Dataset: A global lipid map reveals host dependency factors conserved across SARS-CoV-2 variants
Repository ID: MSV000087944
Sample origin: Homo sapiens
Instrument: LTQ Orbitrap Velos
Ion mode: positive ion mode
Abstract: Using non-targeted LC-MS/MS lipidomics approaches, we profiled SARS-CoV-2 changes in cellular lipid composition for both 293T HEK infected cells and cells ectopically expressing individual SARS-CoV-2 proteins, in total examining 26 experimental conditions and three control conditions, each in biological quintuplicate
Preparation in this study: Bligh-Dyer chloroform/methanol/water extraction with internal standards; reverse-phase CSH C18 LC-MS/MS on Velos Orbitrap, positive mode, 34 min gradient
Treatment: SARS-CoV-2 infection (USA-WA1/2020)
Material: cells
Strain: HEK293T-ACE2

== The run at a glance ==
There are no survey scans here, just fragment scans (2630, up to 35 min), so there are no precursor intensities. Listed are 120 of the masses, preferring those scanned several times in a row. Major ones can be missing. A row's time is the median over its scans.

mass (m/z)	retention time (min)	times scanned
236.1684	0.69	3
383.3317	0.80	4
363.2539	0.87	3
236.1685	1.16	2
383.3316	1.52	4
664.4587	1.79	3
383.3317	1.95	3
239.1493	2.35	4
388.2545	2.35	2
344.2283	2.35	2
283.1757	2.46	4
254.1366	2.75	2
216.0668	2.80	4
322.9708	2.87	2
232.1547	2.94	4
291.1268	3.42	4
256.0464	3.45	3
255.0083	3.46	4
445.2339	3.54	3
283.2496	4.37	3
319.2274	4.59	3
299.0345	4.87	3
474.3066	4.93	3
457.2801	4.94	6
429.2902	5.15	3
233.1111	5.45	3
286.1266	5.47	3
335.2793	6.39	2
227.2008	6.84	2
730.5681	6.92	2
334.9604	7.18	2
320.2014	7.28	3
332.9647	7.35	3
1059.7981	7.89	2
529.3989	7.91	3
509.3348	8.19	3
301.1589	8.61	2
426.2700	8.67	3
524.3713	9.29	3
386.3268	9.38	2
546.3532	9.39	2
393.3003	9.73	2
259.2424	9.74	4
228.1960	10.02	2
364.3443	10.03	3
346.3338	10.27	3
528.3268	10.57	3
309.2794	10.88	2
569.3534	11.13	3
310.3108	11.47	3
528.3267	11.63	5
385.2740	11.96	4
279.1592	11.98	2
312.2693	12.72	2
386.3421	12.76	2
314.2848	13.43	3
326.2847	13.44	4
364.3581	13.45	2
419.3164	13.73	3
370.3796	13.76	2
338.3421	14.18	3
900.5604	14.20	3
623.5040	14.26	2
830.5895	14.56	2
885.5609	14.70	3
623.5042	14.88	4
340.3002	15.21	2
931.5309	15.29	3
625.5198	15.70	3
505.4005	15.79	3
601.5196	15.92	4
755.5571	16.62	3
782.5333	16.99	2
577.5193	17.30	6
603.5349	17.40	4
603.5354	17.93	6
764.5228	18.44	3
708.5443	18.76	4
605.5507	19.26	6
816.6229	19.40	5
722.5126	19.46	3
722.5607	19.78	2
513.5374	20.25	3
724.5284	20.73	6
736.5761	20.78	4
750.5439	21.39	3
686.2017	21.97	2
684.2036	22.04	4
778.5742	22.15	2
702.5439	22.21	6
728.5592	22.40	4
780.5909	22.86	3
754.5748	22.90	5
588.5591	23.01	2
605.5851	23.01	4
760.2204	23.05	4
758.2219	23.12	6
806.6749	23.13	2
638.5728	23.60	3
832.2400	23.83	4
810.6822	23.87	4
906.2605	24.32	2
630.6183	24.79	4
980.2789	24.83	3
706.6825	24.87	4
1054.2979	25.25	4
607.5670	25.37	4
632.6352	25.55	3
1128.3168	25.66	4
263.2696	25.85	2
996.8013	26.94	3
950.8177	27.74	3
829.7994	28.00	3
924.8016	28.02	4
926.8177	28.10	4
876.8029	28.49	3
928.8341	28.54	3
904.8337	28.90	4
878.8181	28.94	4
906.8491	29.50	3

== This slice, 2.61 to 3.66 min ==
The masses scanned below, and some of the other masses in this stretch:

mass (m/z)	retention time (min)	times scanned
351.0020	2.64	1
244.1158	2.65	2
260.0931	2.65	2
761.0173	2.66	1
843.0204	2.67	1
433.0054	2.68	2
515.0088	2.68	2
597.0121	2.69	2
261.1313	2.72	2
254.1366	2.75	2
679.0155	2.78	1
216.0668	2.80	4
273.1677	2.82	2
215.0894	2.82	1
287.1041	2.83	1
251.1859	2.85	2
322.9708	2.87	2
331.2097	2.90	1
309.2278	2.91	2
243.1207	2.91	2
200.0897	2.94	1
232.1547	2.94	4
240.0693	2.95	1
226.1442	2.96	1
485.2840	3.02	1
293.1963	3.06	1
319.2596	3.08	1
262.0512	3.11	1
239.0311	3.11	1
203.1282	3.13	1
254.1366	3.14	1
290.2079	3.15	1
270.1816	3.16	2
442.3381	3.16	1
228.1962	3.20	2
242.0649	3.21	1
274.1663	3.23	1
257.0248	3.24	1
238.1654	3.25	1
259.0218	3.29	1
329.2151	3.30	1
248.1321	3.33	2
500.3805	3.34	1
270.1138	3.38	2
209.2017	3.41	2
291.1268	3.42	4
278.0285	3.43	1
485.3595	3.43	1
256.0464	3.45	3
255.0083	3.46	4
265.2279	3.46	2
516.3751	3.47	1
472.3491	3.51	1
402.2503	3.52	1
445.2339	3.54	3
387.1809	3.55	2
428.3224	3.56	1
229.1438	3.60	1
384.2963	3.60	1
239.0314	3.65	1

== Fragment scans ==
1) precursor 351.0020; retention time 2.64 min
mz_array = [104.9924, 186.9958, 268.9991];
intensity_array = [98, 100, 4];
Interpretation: Likely salt cluster ion: C8H12O8Na5+.

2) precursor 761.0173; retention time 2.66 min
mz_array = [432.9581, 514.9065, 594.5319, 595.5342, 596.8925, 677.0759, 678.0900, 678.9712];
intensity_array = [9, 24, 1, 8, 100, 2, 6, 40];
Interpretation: Likely salt cluster ion: C18H27O18Na10+. This scan alone may not settle the call.

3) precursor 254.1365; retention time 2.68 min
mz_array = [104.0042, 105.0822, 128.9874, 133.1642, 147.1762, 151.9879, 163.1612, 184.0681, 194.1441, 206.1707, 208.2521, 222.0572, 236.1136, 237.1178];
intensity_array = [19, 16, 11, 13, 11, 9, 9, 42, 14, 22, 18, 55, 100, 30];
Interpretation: Ion formula probably C11H21NNaO4+. Another ion of the same compound would help confirm this. Much of the strong signal is not assigned to this ion.

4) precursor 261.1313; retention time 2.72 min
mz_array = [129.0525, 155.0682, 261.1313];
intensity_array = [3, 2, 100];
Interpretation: Ion formula probably C10H22NaO6+.
Assigned peaks:
261.1313 precursor
155.0682 C6H12NaO3+
129.0525 C4H10NaO3+

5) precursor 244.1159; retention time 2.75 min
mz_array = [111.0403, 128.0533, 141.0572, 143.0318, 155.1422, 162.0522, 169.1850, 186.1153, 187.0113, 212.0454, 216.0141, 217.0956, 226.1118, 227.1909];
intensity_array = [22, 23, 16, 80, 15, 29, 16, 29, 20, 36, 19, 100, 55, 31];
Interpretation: Formula: undetermined. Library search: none.

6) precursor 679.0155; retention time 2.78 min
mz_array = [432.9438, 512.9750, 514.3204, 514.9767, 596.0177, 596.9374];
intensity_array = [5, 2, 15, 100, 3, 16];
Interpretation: Likely inorganic or metal-containing ion.

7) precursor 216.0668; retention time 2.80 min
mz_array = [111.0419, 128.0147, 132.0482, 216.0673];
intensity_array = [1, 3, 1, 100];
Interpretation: Ion C7H15NNaO3S+, likely [M+Na]+ of C7H15NO3S; structure open.
Assigned peaks:
216.0673 precursor
132.0482 C5H10NOS+ (C2H5NaO2 lost)
128.0147 C3H7NNaOS+ (C4H8O2 lost)
111.0419 C4H8NaO2+

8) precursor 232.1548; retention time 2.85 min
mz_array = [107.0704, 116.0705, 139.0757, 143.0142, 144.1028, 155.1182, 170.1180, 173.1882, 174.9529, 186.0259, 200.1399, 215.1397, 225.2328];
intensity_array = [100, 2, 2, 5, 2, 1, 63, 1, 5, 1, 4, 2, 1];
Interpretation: Ion formula probably C11H22NO4+.
Assigned peaks:
170.1180 C9H16NO2+ (C2H6O2 lost)
107.0704 C4H11O3+

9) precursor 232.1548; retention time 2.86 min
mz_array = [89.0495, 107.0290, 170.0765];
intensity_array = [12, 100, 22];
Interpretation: Ion formula probably C11H22NO4+. This scan alone may not settle the call. Much of the strong signal is not assigned to this ion.

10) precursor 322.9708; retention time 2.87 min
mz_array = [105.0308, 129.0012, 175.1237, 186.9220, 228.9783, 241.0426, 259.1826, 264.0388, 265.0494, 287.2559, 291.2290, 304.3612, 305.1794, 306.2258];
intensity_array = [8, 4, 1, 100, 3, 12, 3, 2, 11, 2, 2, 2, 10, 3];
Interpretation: Likely salt cluster ion: C6H6O6F3Na4+. This scan alone may not settle the call.

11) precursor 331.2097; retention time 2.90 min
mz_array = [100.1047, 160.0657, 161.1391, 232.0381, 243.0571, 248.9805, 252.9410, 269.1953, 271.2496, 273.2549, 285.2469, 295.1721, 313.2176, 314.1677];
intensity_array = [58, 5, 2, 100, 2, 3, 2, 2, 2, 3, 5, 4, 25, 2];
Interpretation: The ion is C15H32NaO6+. Another ion of the same compound would help confirm this. Much of the strong signal is not assigned to this ion.

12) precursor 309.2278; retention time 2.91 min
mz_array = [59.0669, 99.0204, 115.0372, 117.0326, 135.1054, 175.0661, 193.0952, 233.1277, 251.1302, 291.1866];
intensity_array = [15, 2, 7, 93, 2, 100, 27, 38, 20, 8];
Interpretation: The ion is C15H33O6+. This scan alone may not settle the call. Much of the strong signal is not assigned to this ion.

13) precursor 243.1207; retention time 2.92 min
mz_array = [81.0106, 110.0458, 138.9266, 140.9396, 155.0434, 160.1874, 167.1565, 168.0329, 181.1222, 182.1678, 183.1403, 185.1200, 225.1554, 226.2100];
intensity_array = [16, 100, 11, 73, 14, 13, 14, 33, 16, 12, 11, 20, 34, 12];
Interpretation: Ion formula probably C10H20NaO5+. Another ion of the same compound would help confirm this. Much of the strong signal is not assigned to this ion.

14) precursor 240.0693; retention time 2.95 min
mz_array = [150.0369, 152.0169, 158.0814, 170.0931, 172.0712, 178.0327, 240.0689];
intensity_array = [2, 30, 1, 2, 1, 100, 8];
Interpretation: Tentative formulas, best first: C11H14NO3S+, score 0.89. Top candidate: [M+H]+ of C11H13NO3S. Assuming C11H14NO3S+: fragments: 178.0327 C9H8NOS+, 152.0169 C7H6NOS+. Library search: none.

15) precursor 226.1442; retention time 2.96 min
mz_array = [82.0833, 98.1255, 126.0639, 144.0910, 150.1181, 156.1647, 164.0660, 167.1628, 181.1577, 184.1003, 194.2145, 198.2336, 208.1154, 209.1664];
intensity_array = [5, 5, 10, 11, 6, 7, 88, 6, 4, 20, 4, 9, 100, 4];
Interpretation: Ion formula probably C12H20NO3+. Much of the strong signal is not assigned to this ion.

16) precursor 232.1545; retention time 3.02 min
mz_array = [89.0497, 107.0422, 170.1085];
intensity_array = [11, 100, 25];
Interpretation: Ion formula probably C11H22NO4+. Much of the strong signal is not assigned to this ion.

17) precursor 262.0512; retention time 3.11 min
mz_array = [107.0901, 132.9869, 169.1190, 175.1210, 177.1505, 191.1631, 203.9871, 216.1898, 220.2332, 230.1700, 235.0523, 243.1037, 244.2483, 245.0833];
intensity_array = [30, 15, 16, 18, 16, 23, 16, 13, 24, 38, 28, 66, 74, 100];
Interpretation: Ion formula probably C11H13NNaO3S+. Another ion of the same compound would help confirm this. Much of the strong signal is not assigned to this ion.

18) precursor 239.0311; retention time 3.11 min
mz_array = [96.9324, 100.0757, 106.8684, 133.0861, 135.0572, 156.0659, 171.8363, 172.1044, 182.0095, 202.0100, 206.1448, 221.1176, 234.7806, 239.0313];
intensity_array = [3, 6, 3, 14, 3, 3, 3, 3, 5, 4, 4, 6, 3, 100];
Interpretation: Formula: undetermined. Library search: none.

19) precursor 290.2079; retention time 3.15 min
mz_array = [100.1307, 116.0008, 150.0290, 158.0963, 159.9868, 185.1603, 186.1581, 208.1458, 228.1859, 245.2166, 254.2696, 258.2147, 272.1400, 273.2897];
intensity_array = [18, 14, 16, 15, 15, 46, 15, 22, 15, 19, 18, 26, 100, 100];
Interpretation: Formula: undetermined. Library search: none.

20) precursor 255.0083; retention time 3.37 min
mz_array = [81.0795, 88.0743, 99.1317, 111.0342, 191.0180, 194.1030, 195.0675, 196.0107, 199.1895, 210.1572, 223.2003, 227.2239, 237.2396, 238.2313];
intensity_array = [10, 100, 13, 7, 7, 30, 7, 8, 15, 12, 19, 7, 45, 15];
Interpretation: Ion formula probably C10H11N2S3+. This scan alone may not settle the call. Much of the strong signal is not assigned to this ion.

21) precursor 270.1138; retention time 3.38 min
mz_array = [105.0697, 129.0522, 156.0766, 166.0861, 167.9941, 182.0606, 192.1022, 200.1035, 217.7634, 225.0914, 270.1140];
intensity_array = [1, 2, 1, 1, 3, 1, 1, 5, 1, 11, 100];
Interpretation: Ion C11H21NNaO3S+, likely [M+Na]+ of C11H21NO3S; structure open. Another ion of the same compound would help confirm this.
Assigned peaks:
270.1140 precursor
225.0914 C10H18NaO2S+ (CH3NO lost)
182.0606 C7H13NNaOS+ (C4H8O2 lost)
166.0861 C9H12NO2+
129.0522 C4H10NaO3+
105.0697 C8H9+

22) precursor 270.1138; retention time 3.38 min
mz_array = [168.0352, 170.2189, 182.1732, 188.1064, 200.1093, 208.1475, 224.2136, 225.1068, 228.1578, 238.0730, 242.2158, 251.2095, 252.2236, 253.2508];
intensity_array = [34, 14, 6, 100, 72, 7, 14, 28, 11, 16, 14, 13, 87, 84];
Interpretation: Ion formula probably C11H21NNaO3S+. Another ion of the same compound would help confirm this. Much of the strong signal is not assigned to this ion.

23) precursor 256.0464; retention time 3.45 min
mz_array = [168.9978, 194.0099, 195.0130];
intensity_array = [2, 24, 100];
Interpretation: The ion is C11H14NO2S2+. This scan alone may not settle the call. Much of the strong signal is not assigned to this ion.

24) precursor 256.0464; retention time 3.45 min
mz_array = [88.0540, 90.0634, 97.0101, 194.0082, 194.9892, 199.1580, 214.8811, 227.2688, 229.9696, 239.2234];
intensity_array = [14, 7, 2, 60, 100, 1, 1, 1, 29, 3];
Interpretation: The ion is C11H14NO2S2+. This scan alone may not settle the call. Much of the strong signal is not assigned to this ion.

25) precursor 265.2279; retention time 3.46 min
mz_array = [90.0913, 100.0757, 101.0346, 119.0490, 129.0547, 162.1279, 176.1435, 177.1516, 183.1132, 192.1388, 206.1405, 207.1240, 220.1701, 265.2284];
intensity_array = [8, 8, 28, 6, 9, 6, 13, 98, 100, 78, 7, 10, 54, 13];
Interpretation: Losses from the precursor: C2H7N to 220.1701. Fragments with one fitting formula: 162.1279 C11H16N+, 100.0757 C5H10NO+, 90.0913 C4H12NO+. Formula: undetermined. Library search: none.

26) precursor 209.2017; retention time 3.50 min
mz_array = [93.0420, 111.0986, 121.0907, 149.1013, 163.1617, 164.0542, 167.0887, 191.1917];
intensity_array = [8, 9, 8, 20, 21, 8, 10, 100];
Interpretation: Ion formula probably C13H25N2+. This scan alone may not settle the call.

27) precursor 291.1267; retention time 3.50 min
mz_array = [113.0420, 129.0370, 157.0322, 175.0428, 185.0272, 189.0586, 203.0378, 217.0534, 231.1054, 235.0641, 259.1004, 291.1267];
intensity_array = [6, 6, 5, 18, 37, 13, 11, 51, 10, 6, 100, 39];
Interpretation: Ion formula probably C13H23O5S+.
Assigned peaks:
291.1267 precursor
259.1004 C12H19O4S+ (CH4O lost)
235.0641 C9H15O5S+ (C4H8 lost)
231.1054 C11H19O3S+ (C2H4O2 lost)
217.0534 C9H13O4S+ (C4H10O lost)
203.0378 C8H11O4S+ (C5H12O lost)
189.0586 C8H13O3S+
175.0428 C7H11O3S+
157.0322 C7H9O2S+
129.0370 C6H9OS+
113.0420 C6H9S+

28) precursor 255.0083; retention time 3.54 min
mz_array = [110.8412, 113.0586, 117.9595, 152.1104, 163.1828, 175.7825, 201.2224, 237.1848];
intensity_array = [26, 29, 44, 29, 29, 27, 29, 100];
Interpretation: Ion formula probably C10H11N2S3+. This scan alone may not settle the call.

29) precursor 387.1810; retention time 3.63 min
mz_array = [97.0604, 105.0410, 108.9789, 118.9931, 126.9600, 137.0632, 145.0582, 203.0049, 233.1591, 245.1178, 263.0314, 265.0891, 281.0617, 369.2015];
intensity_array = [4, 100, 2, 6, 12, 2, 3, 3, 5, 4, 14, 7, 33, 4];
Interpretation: Ion formula probably C22H27O6+. Another ion of the same compound would help confirm this. Much of the strong signal is not assigned to this ion.

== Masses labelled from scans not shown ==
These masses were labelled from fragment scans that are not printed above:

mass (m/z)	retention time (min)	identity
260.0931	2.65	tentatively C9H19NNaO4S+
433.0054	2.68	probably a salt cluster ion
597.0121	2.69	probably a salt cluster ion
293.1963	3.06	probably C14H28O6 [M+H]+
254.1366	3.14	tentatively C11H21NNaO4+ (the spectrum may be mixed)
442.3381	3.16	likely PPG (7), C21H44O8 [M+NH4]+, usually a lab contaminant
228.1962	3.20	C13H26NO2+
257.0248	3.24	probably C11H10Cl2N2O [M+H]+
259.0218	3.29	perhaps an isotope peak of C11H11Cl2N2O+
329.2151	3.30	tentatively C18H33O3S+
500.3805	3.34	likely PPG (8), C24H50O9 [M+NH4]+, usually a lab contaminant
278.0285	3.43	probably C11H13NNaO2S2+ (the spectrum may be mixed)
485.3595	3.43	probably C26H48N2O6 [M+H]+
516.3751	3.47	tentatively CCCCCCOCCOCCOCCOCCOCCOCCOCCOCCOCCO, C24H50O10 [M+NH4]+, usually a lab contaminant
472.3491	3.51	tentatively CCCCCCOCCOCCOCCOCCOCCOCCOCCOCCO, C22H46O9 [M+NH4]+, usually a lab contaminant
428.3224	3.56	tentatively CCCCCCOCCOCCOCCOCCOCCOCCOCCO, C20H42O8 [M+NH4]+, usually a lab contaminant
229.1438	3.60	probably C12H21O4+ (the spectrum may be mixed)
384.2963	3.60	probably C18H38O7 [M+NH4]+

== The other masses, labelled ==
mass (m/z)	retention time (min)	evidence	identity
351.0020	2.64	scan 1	probably a salt cluster ion
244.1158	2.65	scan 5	not assigned
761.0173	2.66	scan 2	probably a salt cluster ion
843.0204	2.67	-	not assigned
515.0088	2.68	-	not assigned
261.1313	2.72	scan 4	tentatively C10H22NaO6+
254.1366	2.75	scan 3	tentatively C11H21NNaO4+ (the spectrum may be mixed)
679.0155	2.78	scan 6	probably an inorganic or metal-containing ion
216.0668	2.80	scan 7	probably C7H15NO3S [M+Na]+
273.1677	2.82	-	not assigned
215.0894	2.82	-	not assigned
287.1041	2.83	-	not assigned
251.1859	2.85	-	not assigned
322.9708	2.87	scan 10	probably a salt cluster ion
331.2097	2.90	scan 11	probably C15H32NaO6+ (the spectrum may be mixed)
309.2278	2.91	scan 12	probably C15H33O6+ (the spectrum may be mixed)
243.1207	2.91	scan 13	tentatively C10H20NaO5+ (the spectrum may be mixed)
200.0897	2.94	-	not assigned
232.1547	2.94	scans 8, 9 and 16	tentatively C11H22NO4+
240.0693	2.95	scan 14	not assigned
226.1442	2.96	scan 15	tentatively C12H20NO3+ (the spectrum may be mixed)
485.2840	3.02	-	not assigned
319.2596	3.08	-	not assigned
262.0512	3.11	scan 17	tentatively C11H13NNaO3S+ (the spectrum may be mixed)
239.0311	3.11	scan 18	not assigned
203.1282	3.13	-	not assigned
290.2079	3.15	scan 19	not assigned
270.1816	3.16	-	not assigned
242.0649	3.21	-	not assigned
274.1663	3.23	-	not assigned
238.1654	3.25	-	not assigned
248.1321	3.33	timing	probably [M+H]+ of the molecule that gives 270.1138 (C11H21NO3S)
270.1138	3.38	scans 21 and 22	probably C11H21NO3S [M+Na]+
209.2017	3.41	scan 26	tentatively C13H25N2+
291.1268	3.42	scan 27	tentatively C13H23O5S+
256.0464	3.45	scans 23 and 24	probably C11H14NO2S2+ (the spectrum may be mixed)
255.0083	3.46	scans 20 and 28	tentatively C10H11N2S3+ (the spectrum may be mixed)
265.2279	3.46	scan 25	not assigned
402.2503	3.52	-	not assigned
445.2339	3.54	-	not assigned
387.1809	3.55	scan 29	tentatively C22H27O6+ (the spectrum may be mixed)
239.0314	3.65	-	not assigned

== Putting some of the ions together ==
- At 3.38 min, 2 masses probably come from one molecule, C11H21NO3S: 270.1138 [M+Na]+ and 248.1321 [M+H]+.